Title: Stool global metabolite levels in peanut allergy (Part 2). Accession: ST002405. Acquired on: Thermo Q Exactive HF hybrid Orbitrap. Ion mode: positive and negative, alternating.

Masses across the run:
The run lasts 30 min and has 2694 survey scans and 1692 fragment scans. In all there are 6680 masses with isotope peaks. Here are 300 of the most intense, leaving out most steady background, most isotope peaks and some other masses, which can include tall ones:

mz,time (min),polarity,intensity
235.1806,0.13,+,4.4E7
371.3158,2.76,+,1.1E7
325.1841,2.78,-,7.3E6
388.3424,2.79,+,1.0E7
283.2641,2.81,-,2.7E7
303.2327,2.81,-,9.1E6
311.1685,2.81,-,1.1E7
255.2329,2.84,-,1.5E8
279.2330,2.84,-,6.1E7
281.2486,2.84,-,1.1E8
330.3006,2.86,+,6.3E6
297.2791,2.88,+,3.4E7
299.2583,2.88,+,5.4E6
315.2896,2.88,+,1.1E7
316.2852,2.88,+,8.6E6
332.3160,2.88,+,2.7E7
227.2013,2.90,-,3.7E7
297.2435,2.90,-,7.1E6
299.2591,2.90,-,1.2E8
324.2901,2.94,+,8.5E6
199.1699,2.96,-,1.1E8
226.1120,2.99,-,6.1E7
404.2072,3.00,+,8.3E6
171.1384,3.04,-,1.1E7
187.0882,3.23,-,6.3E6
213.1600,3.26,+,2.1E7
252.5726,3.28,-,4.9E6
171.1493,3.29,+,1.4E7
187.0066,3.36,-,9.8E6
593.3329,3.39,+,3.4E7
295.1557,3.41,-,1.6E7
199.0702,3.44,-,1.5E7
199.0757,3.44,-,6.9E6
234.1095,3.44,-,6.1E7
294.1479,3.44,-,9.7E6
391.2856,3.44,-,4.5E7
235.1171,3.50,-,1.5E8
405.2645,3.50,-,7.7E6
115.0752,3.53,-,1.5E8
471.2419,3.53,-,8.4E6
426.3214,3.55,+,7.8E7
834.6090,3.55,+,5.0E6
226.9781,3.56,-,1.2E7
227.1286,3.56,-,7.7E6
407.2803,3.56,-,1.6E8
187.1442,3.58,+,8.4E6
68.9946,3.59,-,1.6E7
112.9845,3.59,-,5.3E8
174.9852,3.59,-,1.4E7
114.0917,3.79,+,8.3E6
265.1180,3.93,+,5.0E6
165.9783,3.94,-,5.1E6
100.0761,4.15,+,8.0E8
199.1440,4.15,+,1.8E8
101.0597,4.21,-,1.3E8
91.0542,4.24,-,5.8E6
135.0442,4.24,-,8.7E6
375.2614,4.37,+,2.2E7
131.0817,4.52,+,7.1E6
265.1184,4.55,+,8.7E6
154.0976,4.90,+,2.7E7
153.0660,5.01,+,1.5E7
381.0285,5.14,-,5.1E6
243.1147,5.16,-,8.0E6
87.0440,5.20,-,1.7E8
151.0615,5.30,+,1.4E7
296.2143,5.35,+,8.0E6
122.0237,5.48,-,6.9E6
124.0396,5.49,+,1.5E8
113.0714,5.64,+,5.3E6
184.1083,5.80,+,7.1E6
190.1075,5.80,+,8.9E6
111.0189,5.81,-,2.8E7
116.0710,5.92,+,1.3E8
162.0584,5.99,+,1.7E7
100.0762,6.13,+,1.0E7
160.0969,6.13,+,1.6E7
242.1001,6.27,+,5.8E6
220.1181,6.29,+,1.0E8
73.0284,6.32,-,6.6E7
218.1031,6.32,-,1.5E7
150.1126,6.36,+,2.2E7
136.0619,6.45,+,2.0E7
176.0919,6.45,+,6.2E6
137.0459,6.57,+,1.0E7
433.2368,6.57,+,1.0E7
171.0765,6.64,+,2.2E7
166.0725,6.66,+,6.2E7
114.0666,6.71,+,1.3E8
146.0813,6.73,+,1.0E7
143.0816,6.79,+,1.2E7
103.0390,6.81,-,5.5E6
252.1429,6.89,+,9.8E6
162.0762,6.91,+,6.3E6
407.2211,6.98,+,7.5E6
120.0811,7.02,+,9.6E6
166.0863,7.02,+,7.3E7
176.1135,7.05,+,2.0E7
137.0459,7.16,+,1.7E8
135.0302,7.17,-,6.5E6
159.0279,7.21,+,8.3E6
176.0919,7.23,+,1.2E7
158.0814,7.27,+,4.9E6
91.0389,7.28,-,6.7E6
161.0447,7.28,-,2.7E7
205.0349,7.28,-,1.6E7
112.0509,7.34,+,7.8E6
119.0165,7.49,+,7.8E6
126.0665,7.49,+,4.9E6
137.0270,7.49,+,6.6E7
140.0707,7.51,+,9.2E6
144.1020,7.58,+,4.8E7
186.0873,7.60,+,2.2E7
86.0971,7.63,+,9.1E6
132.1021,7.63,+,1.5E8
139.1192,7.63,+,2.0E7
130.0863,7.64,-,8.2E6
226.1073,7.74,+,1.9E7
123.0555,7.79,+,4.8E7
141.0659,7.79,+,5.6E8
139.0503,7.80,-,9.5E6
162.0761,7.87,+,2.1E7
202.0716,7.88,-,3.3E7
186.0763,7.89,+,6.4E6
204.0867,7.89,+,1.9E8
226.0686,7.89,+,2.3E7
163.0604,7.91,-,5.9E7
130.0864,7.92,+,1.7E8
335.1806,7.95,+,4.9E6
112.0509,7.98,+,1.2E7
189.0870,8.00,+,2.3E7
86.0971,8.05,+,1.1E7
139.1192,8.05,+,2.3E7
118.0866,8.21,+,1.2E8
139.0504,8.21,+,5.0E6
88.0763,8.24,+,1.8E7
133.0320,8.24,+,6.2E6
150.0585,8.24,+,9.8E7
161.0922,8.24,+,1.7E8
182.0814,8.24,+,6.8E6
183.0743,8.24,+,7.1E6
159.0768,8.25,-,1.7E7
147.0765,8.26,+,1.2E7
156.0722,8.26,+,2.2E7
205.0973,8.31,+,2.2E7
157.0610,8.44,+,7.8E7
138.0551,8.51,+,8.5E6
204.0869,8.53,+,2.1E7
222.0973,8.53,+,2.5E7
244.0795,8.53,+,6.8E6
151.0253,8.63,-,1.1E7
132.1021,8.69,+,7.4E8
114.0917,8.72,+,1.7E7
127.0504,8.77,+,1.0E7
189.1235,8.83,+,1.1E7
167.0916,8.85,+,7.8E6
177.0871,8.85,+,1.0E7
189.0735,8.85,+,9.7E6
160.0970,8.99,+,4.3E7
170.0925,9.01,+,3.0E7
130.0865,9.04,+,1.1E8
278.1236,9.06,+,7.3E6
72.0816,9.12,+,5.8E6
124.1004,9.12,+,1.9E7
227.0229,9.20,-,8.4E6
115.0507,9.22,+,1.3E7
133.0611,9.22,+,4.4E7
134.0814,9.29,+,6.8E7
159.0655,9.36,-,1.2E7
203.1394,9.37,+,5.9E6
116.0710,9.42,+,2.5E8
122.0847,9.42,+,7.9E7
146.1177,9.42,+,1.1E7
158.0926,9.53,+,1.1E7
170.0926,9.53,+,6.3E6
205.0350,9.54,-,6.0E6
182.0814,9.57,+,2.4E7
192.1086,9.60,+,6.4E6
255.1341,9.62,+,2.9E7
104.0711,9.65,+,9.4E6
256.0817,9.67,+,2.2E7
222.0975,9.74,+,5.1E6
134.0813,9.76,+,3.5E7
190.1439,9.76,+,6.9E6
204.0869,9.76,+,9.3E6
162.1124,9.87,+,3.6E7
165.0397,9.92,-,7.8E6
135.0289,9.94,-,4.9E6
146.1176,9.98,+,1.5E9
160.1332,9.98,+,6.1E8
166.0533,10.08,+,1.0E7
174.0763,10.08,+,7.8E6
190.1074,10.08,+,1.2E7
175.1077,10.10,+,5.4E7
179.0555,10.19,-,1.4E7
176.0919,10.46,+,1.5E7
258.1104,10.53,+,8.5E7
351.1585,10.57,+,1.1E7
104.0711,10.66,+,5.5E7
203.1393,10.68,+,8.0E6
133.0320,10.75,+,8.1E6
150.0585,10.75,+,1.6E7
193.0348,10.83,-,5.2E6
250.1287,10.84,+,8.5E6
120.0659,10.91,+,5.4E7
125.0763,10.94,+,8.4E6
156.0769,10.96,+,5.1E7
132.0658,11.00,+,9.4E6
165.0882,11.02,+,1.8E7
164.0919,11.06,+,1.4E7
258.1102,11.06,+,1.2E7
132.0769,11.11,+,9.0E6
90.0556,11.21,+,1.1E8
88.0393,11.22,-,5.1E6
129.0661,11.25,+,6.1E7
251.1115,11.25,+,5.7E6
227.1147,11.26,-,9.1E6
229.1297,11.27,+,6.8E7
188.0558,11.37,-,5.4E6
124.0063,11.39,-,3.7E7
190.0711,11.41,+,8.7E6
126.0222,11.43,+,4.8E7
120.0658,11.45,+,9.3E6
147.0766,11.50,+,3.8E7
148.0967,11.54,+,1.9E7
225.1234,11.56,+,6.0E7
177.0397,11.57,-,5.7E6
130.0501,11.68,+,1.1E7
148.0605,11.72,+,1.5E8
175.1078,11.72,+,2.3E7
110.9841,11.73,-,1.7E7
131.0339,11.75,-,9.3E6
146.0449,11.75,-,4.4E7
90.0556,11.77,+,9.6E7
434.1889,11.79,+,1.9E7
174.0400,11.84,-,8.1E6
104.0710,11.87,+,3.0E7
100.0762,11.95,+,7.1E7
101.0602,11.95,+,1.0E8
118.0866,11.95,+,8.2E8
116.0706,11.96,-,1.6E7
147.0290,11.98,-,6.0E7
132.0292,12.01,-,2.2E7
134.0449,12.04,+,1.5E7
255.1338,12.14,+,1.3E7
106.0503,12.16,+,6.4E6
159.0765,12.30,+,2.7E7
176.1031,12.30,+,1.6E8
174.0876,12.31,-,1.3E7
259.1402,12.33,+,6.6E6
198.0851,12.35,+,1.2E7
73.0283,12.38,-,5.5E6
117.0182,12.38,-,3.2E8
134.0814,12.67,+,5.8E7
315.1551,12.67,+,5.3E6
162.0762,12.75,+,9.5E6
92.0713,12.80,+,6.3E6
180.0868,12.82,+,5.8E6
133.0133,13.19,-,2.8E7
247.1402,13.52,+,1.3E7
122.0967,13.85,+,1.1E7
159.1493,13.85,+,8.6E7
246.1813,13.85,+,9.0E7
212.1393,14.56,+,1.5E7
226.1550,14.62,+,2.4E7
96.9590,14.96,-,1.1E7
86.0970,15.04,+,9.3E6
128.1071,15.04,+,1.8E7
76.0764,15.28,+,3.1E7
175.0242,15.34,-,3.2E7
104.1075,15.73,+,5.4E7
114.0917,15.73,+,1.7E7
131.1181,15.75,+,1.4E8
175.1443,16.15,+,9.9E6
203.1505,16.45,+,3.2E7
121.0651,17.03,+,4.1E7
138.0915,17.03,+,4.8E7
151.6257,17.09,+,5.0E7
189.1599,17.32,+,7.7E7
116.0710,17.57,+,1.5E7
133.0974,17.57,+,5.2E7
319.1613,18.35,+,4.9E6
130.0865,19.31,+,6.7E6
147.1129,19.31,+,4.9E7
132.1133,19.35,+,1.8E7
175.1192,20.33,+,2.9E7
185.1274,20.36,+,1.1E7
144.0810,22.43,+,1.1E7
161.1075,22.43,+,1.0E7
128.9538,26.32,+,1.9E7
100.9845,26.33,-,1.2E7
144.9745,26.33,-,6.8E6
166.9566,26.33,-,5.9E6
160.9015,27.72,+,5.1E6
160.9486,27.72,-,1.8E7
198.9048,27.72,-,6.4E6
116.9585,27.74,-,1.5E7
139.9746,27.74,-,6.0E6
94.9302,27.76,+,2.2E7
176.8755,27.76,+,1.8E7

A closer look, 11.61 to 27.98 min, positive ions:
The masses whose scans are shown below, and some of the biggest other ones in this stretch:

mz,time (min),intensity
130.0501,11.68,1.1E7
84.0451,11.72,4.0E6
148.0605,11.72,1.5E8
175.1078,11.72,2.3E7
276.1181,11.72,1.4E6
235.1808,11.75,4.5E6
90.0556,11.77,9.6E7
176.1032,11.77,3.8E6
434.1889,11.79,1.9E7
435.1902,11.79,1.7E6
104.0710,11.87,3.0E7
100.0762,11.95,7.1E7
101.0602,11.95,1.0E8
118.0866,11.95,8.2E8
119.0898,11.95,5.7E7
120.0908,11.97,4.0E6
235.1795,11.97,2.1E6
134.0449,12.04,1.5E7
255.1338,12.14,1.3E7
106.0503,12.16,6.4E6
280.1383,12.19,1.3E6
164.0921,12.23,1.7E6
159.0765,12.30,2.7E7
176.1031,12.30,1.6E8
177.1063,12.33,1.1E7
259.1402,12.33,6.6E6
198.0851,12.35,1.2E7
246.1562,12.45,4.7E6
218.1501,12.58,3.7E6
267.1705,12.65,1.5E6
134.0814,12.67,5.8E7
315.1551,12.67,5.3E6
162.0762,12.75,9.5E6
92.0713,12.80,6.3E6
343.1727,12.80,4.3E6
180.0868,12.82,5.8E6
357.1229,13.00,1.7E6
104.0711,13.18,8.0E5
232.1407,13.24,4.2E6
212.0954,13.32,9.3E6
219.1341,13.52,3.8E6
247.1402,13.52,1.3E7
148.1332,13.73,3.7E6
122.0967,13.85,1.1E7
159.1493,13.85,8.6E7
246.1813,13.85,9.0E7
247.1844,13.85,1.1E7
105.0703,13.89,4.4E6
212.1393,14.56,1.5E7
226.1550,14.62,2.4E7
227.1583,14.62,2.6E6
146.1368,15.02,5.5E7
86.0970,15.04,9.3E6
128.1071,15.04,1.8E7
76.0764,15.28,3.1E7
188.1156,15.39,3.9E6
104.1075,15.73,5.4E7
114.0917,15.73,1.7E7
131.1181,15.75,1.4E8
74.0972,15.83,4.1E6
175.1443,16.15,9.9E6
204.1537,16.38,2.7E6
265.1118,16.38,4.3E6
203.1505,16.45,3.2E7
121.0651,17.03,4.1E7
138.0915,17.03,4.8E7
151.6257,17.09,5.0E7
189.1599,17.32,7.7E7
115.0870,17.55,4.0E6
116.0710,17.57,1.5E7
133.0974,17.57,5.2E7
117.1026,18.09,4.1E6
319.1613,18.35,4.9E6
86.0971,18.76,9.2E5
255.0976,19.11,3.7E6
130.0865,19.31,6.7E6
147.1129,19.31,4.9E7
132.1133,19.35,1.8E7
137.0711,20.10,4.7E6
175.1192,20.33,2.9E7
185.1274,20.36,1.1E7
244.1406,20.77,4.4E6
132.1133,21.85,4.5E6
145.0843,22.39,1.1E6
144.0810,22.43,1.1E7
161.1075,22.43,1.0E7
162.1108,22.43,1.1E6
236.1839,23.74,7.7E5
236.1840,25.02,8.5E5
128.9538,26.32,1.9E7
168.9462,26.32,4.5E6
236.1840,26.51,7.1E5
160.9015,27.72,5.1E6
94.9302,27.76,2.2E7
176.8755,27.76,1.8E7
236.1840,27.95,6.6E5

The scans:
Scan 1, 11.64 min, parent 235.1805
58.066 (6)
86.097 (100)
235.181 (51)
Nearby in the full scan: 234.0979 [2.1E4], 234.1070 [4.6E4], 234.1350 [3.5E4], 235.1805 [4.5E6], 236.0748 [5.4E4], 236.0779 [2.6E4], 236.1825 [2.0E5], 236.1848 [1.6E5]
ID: C14H23N2O+; most likely C14H22N2O as [M+H]+. No structure assigned. Estimated probability 0.99.
Assigned peaks:
- 58.066: C3H8N+ (loss of C11H15NO)
- 86.097: C5H12N+ (loss of C9H11NO)
- 235.181: C14H23N2O+ (precursor)

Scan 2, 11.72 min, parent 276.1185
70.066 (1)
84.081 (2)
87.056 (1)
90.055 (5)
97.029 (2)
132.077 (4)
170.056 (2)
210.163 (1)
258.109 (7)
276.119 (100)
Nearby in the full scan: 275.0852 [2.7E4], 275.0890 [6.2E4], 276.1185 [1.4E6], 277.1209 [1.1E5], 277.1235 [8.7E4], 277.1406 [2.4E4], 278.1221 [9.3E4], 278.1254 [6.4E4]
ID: Ion formula probably C10H18N3O6+. Estimated probability 0.59.
Assigned peaks:
- 70.066: C4H8N+
- 84.081: C5H10N+ (loss of C5H8N2O6)
- 87.056: C3H7N2O+ (loss of C7H11NO5)
- 90.055: C3H8NO2+ (loss of C7H10N2O4)
- 97.029: C5H5O2+ (loss of C5H13N3O4)
- 132.077: C4H10N3O2+ (loss of C6H8O4)
- 170.056: C6H8N3O3+ (loss of C4H10O3)
- 258.109: C10H16N3O5+ (loss of H2O)
- 276.119: C10H18N3O6+ (precursor)

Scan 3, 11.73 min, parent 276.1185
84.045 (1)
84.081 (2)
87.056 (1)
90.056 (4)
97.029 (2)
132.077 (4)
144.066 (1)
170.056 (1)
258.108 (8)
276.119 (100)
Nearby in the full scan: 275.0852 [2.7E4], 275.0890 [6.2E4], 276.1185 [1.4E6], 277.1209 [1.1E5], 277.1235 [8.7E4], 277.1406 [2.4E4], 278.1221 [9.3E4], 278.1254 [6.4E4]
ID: Ion formula probably C10H18N3O6+. Estimated probability 0.59.
Assigned peaks:
- 84.045: C4H6NO+ (loss of C6H12N2O5)
- 84.081: C5H10N+ (loss of C5H8N2O6)
- 87.056: C3H7N2O+ (loss of C7H11NO5)
- 90.056: C3H8NO2+ (loss of C7H10N2O4)
- 97.029: C5H5O2+ (loss of C5H13N3O4)
- 132.077: C4H10N3O2+ (loss of C6H8O4)
- 144.066: C6H10NO3+ (loss of C4H8N2O3)
- 170.056: C6H8N3O3+ (loss of C4H10O3)
- 258.108: C10H16N3O5+ (loss of H2O)
- 276.119: C10H18N3O6+ (precursor)

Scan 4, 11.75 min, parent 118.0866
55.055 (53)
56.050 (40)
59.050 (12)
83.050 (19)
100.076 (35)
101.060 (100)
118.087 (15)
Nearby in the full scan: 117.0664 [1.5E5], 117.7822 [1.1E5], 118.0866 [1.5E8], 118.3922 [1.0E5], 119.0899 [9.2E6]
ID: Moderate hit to 5-aminopentanoate, NCCCCC(=O)O; C5H11NO2 as [M+H]+. The formula is firmer than the structure. The spectrum does not separate it from 3-Amino-2,2-dimethylpropanoic acid (CC(C)(CN)C(=O)O). Compound class: Organic acids and derivatives / Carboxylic acids and derivatives.
Assigned peaks:
- 55.055: C4H7+ (loss of CH5NO2)
- 56.050: C3H6N+ (loss of C2H6O2)
- 59.050: C3H7O+ (loss of C2H5NO)
- 83.050: C5H7O+ (loss of H2O + NH3)
- 100.076: C5H10NO+ (loss of H2O)
- 101.060: C5H9O2+ (loss of NH3)
- 118.087: C5H12NO2+ (precursor)

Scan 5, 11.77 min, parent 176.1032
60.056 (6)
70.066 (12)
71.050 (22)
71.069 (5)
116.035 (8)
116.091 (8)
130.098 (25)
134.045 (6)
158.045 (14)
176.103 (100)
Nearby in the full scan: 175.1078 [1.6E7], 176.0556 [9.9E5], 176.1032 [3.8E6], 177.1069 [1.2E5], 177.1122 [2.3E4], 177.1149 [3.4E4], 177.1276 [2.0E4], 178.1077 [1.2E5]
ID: C6H14N3O3+; most likely C6H13N3O3 as [M+H]+. No structure assigned. Estimated probability 0.96.
Assigned peaks:
- 70.066: C4H8N+ (loss of C2H6N2O3)
- 71.050: C4H7O+ (loss of C2H7N3O2)
- 116.035: C4H6NO3+ (loss of C2H8N2)
- 130.098: C5H12N3O+ (loss of CH2O2)
- 176.103: C6H14N3O3+ (precursor)
Ranked candidates for C6H13N3O3 [M+H]+:
- 5-Guanidino-2-hydroxypentanoic acid, N=C(N)NCCCC(O)C(=O)O, p=0.45
- none of these, p=0.55

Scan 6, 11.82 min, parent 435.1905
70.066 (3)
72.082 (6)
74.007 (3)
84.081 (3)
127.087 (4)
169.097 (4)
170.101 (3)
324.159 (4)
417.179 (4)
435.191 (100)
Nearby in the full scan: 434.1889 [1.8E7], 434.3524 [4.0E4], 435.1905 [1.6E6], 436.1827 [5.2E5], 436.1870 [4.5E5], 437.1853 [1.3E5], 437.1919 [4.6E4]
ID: Formula candidates: C17H31N4O7S+ 0.53. Top candidate: [M+H]+ of C17H30N4O7S. If C17H31N4O7S+: assigned product ions: 417.179 C17H29N4O6S+, 324.159 C12H26N3O5S+, 170.101 C9H16NS+, 169.097 C8H13N2O2+, 127.087 C6H11N2O+, 84.081 C5H10N+, 74.007 C2H4NS+, 72.082 C4H10N+, 70.066 C4H8N+. Neutral losses: H2O to 417.179.

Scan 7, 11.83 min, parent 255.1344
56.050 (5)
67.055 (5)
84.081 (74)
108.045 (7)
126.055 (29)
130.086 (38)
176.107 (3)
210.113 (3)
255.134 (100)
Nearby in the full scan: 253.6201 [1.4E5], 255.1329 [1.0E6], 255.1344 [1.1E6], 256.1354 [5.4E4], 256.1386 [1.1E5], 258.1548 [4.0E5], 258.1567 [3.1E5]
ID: C12H19N2O4+; most likely C12H18N2O4 as [M+H]+. No structure assigned. Estimated probability 0.73. Likely class: Carboxylic acids and derivatives.
Assigned peaks:
- 56.050: C3H6N+ (loss of C9H13NO4)
- 67.055: C5H7+ (loss of C7H12N2O4)
- 84.081: C5H10N+ (loss of C7H9NO4)
- 108.045: C6H6NO+ (loss of C6H13NO3)
- 126.055: C6H8NO2+ (loss of C6H11NO2)
- 130.086: C6H12NO2+ (loss of C6H7NO2)
- 176.107: C11H14NO+ (loss of CH5NO3)
- 210.113: C11H16NO3+ (loss of CH3NO)
- 255.134: C12H19N2O4+ (precursor)
Ranked candidates:
- NC(CCCC[n+]1cc(O)cc(CO)c1)C(=O)O as [M]+, p=0.12
- Pyridosine, Cc1cc(=O)c(O)cn1CCCCC(N)C(=O)O as [M+H]+, p=0.10
- Cc1c(O)c(=O)ccn1CCCCC(N)C(=O)O as [M+H]+, p=0.04
- none of these, p=0.74

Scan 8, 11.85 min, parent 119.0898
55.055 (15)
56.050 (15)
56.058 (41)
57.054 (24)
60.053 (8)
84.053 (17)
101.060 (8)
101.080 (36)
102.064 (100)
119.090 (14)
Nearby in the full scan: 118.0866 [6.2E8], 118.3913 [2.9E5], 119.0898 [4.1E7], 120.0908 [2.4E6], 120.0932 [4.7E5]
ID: The ion is C5H12NO2+. The selected precursor is its M+1 isotope peak.

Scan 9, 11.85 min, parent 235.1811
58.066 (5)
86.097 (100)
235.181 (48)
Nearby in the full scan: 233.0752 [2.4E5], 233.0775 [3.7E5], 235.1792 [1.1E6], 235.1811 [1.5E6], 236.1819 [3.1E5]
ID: C14H23N2O+; most likely C14H22N2O as [M+H]+. No structure assigned. Estimated probability 0.99.
Assigned peaks:
- 58.066: C3H8N+ (loss of C11H15NO)
- 86.097: C5H12N+ (loss of C9H11NO)
- 235.181: C14H23N2O+ (precursor)

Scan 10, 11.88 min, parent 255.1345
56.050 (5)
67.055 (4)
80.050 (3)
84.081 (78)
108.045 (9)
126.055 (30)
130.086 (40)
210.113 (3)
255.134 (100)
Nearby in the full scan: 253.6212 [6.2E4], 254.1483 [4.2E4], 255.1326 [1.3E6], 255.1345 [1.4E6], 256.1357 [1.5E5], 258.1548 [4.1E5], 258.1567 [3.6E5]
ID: C12H19N2O4+; most likely C12H18N2O4 as [M+H]+. No structure assigned. Estimated probability 0.73. Likely class: Carboxylic acids and derivatives.
Assigned peaks:
- 56.050: C3H6N+ (loss of C9H13NO4)
- 67.055: C5H7+ (loss of C7H12N2O4)
- 80.050: C5H6N+ (loss of C7H13NO4)
- 84.081: C5H10N+ (loss of C7H9NO4)
- 108.045: C6H6NO+ (loss of C6H13NO3)
- 126.055: C6H8NO2+ (loss of C6H11NO2)
- 130.086: C6H12NO2+ (loss of C6H7NO2)
- 210.113: C11H16NO3+ (loss of CH3NO)
- 255.134: C12H19N2O4+ (precursor)
Ranked candidates:
- NC(CCCC[n+]1cc(O)cc(CO)c1)C(=O)O as [M]+, p=0.12
- Pyridosine, Cc1cc(=O)c(O)cn1CCCCC(N)C(=O)O as [M+H]+, p=0.10
- Cc1c(O)c(=O)ccn1CCCCC(N)C(=O)O as [M+H]+, p=0.04
- none of these, p=0.74

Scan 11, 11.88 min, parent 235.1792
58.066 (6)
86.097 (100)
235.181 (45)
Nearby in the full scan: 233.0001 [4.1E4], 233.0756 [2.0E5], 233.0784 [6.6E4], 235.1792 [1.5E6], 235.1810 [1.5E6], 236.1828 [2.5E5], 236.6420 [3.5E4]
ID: C14H23N2O+; most likely C14H22N2O as [M+H]+. No structure assigned. Estimated probability 0.99.
Assigned peaks:
- 58.066: C3H8N+ (loss of C11H15NO)
- 86.097: C5H12N+ (loss of C9H11NO)
- 235.181: C14H23N2O+ (precursor)

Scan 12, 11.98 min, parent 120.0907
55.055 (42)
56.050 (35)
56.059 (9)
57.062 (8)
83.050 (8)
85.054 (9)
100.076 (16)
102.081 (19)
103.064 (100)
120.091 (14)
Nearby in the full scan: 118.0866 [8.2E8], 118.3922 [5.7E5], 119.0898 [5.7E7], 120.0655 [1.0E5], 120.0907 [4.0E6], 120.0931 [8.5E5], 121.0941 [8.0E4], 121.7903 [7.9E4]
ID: Neutral losses: NH3 to 103.064, H2O to 102.081.

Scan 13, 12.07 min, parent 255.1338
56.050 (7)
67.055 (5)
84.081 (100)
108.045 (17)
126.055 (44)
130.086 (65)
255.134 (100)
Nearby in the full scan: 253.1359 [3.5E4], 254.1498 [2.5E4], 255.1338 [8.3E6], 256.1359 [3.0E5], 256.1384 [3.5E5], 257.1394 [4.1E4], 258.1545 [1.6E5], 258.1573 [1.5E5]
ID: The ion is C12H19N2O4+. Estimated probability 1.00. Likely class: Carboxylic acids and derivatives.
Assigned peaks:
- 56.050: C3H6N+ (loss of C9H13NO4)
- 67.055: C5H7+ (loss of C7H12N2O4)
- 84.081: C5H10N+ (loss of C7H9NO4)
- 108.045: C6H6NO+ (loss of C6H13NO3)
- 126.055: C6H8NO2+ (loss of C6H11NO2)
- 130.086: C6H12NO2+ (loss of C6H7NO2)
- 255.134: C12H19N2O4+ (precursor)

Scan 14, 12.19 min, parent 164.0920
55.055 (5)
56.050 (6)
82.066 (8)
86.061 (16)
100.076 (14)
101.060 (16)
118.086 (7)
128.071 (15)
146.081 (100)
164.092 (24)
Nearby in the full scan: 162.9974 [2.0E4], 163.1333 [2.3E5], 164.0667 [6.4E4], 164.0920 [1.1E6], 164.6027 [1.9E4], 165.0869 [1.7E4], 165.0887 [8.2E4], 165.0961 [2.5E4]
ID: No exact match. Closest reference: a known compound, CCNC(C(=O)O)C(C)O ([M+H]+ 148.0968), shifted by +15.9949 (+O). That gives C6H13NO4 ([M+H]+). The formula is firmer than the structure.
Assigned peaks:
- 56.050: C3H6N+ (loss of C3H8O4)
- 100.076: C5H10NO+ (loss of CH2O2 + H2O)
- 118.086: C5H12NO2+ (loss of CH2O2)
- 128.071: C6H10NO2+ (loss of 2 H2O)
- 146.081: C6H12NO3+ (loss of H2O)
- 164.092: C6H14NO4+ (precursor)

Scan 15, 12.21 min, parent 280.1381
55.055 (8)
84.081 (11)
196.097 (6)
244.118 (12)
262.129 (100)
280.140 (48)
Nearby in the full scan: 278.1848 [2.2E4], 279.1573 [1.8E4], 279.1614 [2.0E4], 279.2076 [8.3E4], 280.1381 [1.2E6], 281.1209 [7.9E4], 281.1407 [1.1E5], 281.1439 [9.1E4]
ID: Level 3: related to the [M+H]+ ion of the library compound, CC(CO)NC(C=O)C(O)C(O)C(O)CO, with +C2H2O (+42.0106 Da). Formula C11H21NO7, [M+H]+. The formula is firmer than the structure.
Assigned peaks:
- 84.081: C5H10N+ (loss of C6H12O7)
- 196.097: C10H14NO3+
- 244.118: C11H18NO5+ (loss of 2 H2O)
- 262.129: C11H20NO6+ (loss of H2O)
- 280.140: C11H22NO7+ (precursor)

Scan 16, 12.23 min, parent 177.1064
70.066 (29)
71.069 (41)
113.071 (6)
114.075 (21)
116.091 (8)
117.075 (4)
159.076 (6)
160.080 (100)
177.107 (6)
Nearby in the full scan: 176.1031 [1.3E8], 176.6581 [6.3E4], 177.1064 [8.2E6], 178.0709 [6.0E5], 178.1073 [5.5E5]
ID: The ion is C6H14N3O3+. The selected precursor is its M+1 isotope peak.

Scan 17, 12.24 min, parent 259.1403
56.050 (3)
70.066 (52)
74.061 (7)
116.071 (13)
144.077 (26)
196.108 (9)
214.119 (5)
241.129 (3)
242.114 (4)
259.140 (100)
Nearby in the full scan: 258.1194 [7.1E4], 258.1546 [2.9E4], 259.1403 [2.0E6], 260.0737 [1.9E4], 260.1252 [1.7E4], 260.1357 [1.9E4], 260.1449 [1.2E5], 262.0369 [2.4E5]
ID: [M+H]+ of C10H18N4O4; best candidate, uncertain: NC(CCCN=C1NC(=O)C(CCO)N1)C(=O)O. Estimated probability 0.52. Likely class: Carboxylic acids and derivatives.
Assigned peaks:
- 56.050: C3H6N+
- 70.066: C4H8N+ (loss of C6H11N3O4)
- 74.061: C3H8NO+ (loss of C7H11N3O3)
- 116.071: C5H10NO2+ (loss of C5H9N3O2)
- 144.077: C5H10N3O2+ (loss of C5H9NO2)
- 196.108: C9H14N3O2+ (loss of CH5NO2)
- 214.119: C9H16N3O3+ (loss of CH3NO)
- 241.129: C10H17N4O3+ (loss of H2O)
- 242.114: C10H16N3O4+ (loss of NH3)
- 259.140: C10H19N4O4+ (precursor)
Ranked candidates for C10H18N4O4 [M+H]+:
- NC(CCCN=C1NC(=O)C(CCO)N1)C(=O)O, p=0.52
- CC1(CO)NC(=NCCCC(N)C(=O)O)NC1=O, p=0.11
- none of these, p=0.37

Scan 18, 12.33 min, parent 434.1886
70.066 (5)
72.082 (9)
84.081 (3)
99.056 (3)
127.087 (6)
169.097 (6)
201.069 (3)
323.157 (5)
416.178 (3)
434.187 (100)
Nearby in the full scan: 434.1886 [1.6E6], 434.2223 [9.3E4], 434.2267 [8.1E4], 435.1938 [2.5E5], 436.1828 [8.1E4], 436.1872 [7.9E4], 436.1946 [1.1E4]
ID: Ion formula probably C17H32N5O4S2+. Estimated probability 0.64.
Assigned peaks:
- 70.066: C4H8N+
- 72.082: C4H10N+
- 84.081: C5H10N+
- 99.056: C4H7N2O+
- 127.087: C6H11N2O+
- 169.097: C8H13N2O2+
- 201.069: C8H13N2O2S+
- 323.157: C12H27N4O2S2+ (loss of C5H5NO2)
- 416.178: C17H30N5O3S2+ (loss of H2O)
- 434.187: C17H32N5O4S2+ (precursor)

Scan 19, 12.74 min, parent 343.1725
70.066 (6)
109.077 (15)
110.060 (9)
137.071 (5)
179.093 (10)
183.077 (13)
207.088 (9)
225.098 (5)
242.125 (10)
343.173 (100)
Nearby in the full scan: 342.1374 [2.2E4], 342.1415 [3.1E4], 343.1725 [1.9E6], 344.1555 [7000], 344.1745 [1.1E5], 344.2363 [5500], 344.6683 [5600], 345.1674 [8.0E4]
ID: Formula candidates: C13H23N6O5+ 0.81. Top candidate: [M+H]+ of C13H22N6O5. If C13H23N6O5+: assigned product ions: 242.125 C9H16N5O3+, 225.098 C9H13N4O3+, 207.088 C9H11N4O2+, 183.077 C8H11N2O3+, 179.093 C8H11N4O+, 137.071 C7H9N2O+, 110.060 C6H8NO+, 109.077 C6H9N2+, 70.066 C4H8N+.

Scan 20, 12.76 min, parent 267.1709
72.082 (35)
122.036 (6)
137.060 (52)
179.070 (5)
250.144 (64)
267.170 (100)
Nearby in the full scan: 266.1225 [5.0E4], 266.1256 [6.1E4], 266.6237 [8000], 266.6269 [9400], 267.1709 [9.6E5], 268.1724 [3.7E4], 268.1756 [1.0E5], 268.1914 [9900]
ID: [M+H]+ of C14H22N2O3, probably COc1cc(CCC(=O)NCCCCN)ccc1O. Estimated probability 0.76. Likely class: Phenols.
Assigned peaks:
- 72.082: C4H10N+ from *CCCCN
- 122.036: C7H6O2+•
- 137.060: C8H9O2+ from *Cc1ccc(O)c(OC)c1
- 179.070: C10H11O3+ from *C(=O)CCc1ccc(O)c(OC)c1
- 250.144: C14H20NO3+ (loss of NH3)
- 267.170: C14H23N2O3+ (precursor)
Ranked candidates for C14H22N2O3 [M+H]+:
- COc1cc(CCC(=O)NCCCCN)ccc1O, p=0.76
- none of these, p=0.24

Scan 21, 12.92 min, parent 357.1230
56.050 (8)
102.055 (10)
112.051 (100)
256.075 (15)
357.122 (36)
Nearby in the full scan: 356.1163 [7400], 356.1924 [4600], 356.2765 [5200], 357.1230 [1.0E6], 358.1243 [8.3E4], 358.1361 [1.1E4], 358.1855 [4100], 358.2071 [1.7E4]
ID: [M]+ of C14H21N4O5S; best candidate, uncertain: C[S+](CCC(N)C(=O)O)CC1=CC(O)C(n2ccc(N)nc2=O)O1. Estimated probability 0.69. Likely class: Carboxylic acids and derivatives.
Assigned peaks:
- 56.050: C3H6N+
- 102.055: C4H8NO2+
- 112.051: C4H6N3O+
- 256.075: C10H14N3O3S+ (loss of C4H7NO2)
- 357.122: C14H21N4O5S+ (precursor)
Ranked candidates for C14H21N4O5S [M]+:
- C[S+](CCC(N)C(=O)O)CC1=CC(O)C(n2ccc(N)nc2=O)O1, p=0.69
- none of these, p=0.31

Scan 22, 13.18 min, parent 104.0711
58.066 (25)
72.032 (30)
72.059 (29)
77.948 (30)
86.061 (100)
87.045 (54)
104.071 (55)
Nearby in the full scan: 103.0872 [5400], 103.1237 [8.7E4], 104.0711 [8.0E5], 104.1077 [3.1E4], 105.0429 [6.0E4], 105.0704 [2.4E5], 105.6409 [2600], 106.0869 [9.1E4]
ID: Tentatively 3-aminoisobutanoic acid, CC(CN)C(=O)O or a related isomer (C4H9NO2, [M+H]+). Estimated probability 0.54.
Assigned peaks:
- 58.066: C3H8N+ (loss of CH2O2)
- 86.061: C4H8NO+ (loss of H2O)
- 87.045: C4H7O2+ (loss of NH3)
- 104.071: C4H10NO2+ (precursor)
Ranked candidates for C4H9NO2 [M+H]+:
- 3-aminoisobutanoic acid, CC(CN)C(=O)O, p=0.46
- none of these, p=0.54

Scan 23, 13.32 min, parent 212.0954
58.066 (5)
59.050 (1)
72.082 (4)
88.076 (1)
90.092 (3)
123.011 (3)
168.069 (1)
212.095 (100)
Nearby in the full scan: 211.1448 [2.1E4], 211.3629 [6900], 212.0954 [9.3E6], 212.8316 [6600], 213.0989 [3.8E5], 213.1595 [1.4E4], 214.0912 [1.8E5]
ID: The ion is C7H18NO4S+. Estimated probability 1.00. Likely class: Organic sulfonic acids and derivatives.
Assigned peaks:
- 58.066: C3H8N+ (loss of C4H10O4S)
- 59.050: C3H7O+ (loss of C4H11NO3S)
- 72.082: C4H10N+ (loss of C3H8O4S)
- 88.076: C4H10NO+ (loss of C3H8O3S)
- 90.092: C4H12NO+ (loss of C3H6O3S)
- 123.011: C3H7O3S+ (loss of C4H11NO)
- 168.069: C5H14NO3S+ (loss of C2H4O)
- 212.095: C7H18NO4S+ (precursor)

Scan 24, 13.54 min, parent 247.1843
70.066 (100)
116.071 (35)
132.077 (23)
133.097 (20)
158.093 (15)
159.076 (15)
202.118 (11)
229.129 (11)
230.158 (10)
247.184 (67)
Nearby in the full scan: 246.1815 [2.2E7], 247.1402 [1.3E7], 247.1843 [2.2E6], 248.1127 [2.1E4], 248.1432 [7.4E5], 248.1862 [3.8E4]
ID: Fragments with one fitting formula: 70.066 C4H8N+. The spectrum may be mixed.

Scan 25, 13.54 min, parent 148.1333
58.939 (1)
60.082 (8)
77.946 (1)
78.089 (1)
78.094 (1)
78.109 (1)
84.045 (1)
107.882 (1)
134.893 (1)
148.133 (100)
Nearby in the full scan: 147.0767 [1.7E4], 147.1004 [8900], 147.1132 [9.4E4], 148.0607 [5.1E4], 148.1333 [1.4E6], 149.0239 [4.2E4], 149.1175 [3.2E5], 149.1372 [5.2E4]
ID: Ion formula probably C7H18NO2+.

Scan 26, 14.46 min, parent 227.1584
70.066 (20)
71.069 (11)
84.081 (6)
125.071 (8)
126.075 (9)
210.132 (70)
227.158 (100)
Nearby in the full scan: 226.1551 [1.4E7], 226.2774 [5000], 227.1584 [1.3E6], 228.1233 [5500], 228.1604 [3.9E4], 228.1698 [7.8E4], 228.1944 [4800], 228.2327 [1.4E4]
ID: The ion is C11H20N3O2+. The selected precursor is its M+1 isotope peak.

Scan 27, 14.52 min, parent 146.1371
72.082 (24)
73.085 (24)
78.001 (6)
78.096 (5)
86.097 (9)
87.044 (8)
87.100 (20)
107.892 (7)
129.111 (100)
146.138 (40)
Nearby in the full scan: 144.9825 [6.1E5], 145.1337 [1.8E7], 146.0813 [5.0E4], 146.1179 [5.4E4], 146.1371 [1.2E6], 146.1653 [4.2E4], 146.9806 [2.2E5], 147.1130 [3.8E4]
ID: Neutral losses: NH3 to 129.111.

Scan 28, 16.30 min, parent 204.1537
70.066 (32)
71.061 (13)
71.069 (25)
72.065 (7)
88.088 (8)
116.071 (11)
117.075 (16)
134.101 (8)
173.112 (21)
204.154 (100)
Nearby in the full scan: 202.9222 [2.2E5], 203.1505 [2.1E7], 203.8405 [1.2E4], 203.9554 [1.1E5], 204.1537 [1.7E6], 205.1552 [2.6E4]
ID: Neutral losses: CH5N to 173.112. Fragments with one fitting formula: 88.088 C3H10N3+, 71.061 C3H7N2+, 70.066 C4H8N+.

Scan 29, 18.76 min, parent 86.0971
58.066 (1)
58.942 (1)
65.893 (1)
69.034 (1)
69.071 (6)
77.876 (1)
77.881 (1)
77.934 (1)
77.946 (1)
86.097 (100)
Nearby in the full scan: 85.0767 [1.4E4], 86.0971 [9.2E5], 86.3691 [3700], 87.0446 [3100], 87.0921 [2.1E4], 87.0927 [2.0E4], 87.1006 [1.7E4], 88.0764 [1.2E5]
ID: Neutral losses: NH3 to 69.071, C2H4 to 58.066. Fragments with one fitting formula: 69.071 C5H9+, 58.066 C3H8N+.

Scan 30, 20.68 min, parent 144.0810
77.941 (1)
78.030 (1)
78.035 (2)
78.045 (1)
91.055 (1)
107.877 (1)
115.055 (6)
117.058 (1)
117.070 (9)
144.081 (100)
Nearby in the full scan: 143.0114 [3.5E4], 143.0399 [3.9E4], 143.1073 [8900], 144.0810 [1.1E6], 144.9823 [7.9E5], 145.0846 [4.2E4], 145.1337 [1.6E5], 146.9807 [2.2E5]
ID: Ion formula probably C10H10N+. This spectrum alone may not be enough to confirm it. Estimated probability 0.84.
Assigned peaks:
- 78.035: C5H4N+ (loss of C5H6)
- 91.055: C7H7+ (loss of C3H3N)
- 115.055: C9H7+ (loss of CH3N)
- 117.070: C9H9+ (loss of HCN)
- 144.081: C10H10N+ (precursor)

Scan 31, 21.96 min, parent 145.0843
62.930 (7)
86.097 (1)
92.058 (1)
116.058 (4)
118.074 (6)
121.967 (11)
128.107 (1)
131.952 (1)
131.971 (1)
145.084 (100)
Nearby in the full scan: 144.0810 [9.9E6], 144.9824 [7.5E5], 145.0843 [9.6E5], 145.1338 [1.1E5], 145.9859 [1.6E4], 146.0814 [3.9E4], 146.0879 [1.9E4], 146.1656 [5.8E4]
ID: The ion is C10H10N+. The selected precursor is its M+1 isotope peak.

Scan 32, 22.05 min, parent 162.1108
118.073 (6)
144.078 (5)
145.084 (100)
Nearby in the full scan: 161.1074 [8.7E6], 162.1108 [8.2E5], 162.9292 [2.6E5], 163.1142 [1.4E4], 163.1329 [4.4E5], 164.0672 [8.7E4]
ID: The ion is C10H13N2+. The selected precursor is its M+1 isotope peak.

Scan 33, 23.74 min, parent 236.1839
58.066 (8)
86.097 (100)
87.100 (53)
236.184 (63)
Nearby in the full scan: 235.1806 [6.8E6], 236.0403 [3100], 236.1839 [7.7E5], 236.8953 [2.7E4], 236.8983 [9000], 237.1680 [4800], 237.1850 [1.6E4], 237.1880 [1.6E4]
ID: C14H23N2O+; most likely C14H22N2O as [M+H]+. No structure assigned. The selected precursor is its M+1 isotope peak. Estimated probability 0.92.

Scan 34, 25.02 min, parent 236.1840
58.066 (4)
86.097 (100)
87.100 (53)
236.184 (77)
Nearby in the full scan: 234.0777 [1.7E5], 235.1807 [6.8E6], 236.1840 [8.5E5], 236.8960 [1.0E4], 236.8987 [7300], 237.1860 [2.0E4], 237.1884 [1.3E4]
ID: C14H23N2O+; most likely C14H22N2O as [M+H]+. No structure assigned. The selected precursor is its M+1 isotope peak. Estimated probability 0.92.

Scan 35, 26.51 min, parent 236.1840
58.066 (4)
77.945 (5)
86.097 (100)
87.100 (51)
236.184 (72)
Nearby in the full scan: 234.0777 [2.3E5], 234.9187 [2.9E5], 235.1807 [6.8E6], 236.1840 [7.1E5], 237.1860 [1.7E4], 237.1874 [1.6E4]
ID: C14H23N2O+; most likely C14H22N2O as [M+H]+. No structure assigned. The selected precursor is its M+1 isotope peak. Estimated probability 0.92.

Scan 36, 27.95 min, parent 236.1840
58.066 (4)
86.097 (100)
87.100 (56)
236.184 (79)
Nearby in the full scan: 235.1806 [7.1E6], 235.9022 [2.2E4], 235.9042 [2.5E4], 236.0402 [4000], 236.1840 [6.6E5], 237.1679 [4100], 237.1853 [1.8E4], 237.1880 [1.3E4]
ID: C14H23N2O+; most likely C14H22N2O as [M+H]+. No structure assigned. The selected precursor is its M+1 isotope peak. Estimated probability 0.92.

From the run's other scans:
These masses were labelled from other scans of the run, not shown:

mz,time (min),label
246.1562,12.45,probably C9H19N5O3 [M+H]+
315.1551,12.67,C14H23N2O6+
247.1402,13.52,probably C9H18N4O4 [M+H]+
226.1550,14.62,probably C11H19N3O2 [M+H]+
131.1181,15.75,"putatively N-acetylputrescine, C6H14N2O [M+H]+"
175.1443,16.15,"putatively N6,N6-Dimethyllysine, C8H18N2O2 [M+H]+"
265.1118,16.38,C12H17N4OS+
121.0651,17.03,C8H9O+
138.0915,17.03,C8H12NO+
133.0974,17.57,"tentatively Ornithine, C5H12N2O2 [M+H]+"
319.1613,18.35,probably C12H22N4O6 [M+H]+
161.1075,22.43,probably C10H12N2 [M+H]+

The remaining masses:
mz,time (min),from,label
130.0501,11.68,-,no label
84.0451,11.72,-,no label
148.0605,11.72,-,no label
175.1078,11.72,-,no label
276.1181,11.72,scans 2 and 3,tentatively C10H18N3O6+
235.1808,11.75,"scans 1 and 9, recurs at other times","probably C14H22N2O [M+H]+ (perhaps background, or a peak's tail)"
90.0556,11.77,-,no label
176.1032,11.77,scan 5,probably C6H13N3O3 [M+H]+
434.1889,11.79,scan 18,tentatively C17H32N5O4S2+
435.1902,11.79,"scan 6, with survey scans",probably an isotope peak of 434.1889
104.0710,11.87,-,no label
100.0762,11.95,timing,probably [M+H-H2O]+ of the molecule that gives 118.0866 (tentatively 5-aminopentanoate or an isomer)
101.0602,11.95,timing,probably [M+H-NH3]+ of the molecule that gives 118.0866 (tentatively 5-aminopentanoate or an isomer)
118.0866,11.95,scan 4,"tentatively 5-aminopentanoate or an isomer, C5H11NO2 [M+H]+"
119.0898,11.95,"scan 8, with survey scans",probably an isotope peak of 118.0866
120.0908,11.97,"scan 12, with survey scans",probably an isotope peak of 118.0866
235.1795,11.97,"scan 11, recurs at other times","probably C14H22N2O [M+H]+ (perhaps background, or a peak's tail)"
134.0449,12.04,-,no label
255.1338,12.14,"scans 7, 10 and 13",probably C12H18N2O4 [M+H]+
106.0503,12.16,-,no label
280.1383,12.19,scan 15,probably C11H21NO7 [M+H]+
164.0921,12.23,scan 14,probably C6H13NO4 [M+H]+
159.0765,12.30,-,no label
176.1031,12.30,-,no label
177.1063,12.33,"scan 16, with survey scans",probably an isotope peak of 176.1031
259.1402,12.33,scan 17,"tentatively NC(CCCN=C1NC(=O)C(CCO)N1)C(=O)O, C10H18N4O4 [M+H]+"
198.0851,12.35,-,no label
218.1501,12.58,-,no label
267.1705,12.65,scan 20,"likely COc1cc(CCC(=O)NCCCCN)ccc1O, C14H22N2O3 [M+H]+"
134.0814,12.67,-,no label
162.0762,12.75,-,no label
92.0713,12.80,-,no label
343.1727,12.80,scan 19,no label
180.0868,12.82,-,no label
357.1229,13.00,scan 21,"tentatively C[S+](CCC(N)C(=O)O)CC1=CC(O)C(n2ccc(N)nc2=O)O1, C14H21N4O5S [M]+"
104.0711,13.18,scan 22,"tentatively 3-aminoisobutanoic acid or an isomer, C4H9NO2 [M+H]+"
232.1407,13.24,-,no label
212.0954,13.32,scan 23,C7H18NO4S+
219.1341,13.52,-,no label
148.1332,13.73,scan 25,tentatively C7H18NO2+
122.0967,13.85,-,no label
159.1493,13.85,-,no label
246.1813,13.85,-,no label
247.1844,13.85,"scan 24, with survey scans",probably an isotope peak of 246.1813
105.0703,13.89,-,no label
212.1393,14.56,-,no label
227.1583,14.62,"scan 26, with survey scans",probably an isotope peak of 226.1550
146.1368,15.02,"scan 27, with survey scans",probably an isotope peak of 145.1336
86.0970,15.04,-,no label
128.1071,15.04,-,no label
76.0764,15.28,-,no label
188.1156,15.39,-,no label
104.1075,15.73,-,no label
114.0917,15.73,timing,probably [M+H-NH3]+ of the molecule that gives 131.1181 (putatively N-acetylputrescine)
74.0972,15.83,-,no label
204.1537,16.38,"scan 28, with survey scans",probably an isotope peak of 203.1505
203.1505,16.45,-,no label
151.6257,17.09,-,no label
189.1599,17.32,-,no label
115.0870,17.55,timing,probably [M+H-H2O]+ of the molecule that gives 133.0974 (tentatively Ornithine)
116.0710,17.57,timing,probably [M+H-NH3]+ of the molecule that gives 133.0974 (tentatively Ornithine)
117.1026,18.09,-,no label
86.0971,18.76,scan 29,no label
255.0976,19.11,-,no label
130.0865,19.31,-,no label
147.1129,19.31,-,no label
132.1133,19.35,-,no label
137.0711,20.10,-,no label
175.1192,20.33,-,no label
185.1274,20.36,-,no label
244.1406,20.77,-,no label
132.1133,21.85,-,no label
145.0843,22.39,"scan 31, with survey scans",probably an isotope peak of 144.0810
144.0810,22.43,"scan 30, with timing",probably [M+H-NH3]+ of the molecule that gives 161.1075 (C10H12N2)
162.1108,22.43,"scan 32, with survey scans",probably an isotope peak of 161.1075
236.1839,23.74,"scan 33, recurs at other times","perhaps an isotope peak of C14H23N2O+ (perhaps background, or a peak's tail)"
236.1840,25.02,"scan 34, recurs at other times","perhaps an isotope peak of C14H23N2O+ (perhaps background, or a peak's tail)"
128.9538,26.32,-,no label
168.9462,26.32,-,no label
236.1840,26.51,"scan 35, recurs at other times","perhaps an isotope peak of C14H23N2O+ (perhaps background, or a peak's tail)"
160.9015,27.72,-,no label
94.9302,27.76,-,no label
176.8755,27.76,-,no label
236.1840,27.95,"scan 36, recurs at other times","perhaps an isotope peak of C14H23N2O+ (perhaps background, or a peak's tail)"

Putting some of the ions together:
- At 11.95 min, 3 masses probably come from one molecule, tentatively 5-aminopentanoate or an isomer (C5H11NO2): 118.0866 [M+H]+, 100.0762 [M+H-H2O]+ and 101.0602 [M+H-NH3]+.
- At 15.75 min, 2 masses probably come from one molecule, putatively N-acetylputrescine (C6H14N2O): 131.1181 [M+H]+ and 114.0917 [M+H-NH3]+.
- At 17.57 min, 3 masses probably come from one molecule, tentatively Ornithine (C5H12N2O2): 133.0974 [M+H]+, 115.0870 [M+H-H2O]+ and 116.0710 [M+H-NH3]+.
- At 22.43 min, 2 masses probably come from one molecule, C10H12N2: 161.1075 [M+H]+ and 144.0810 [M+H-NH3]+.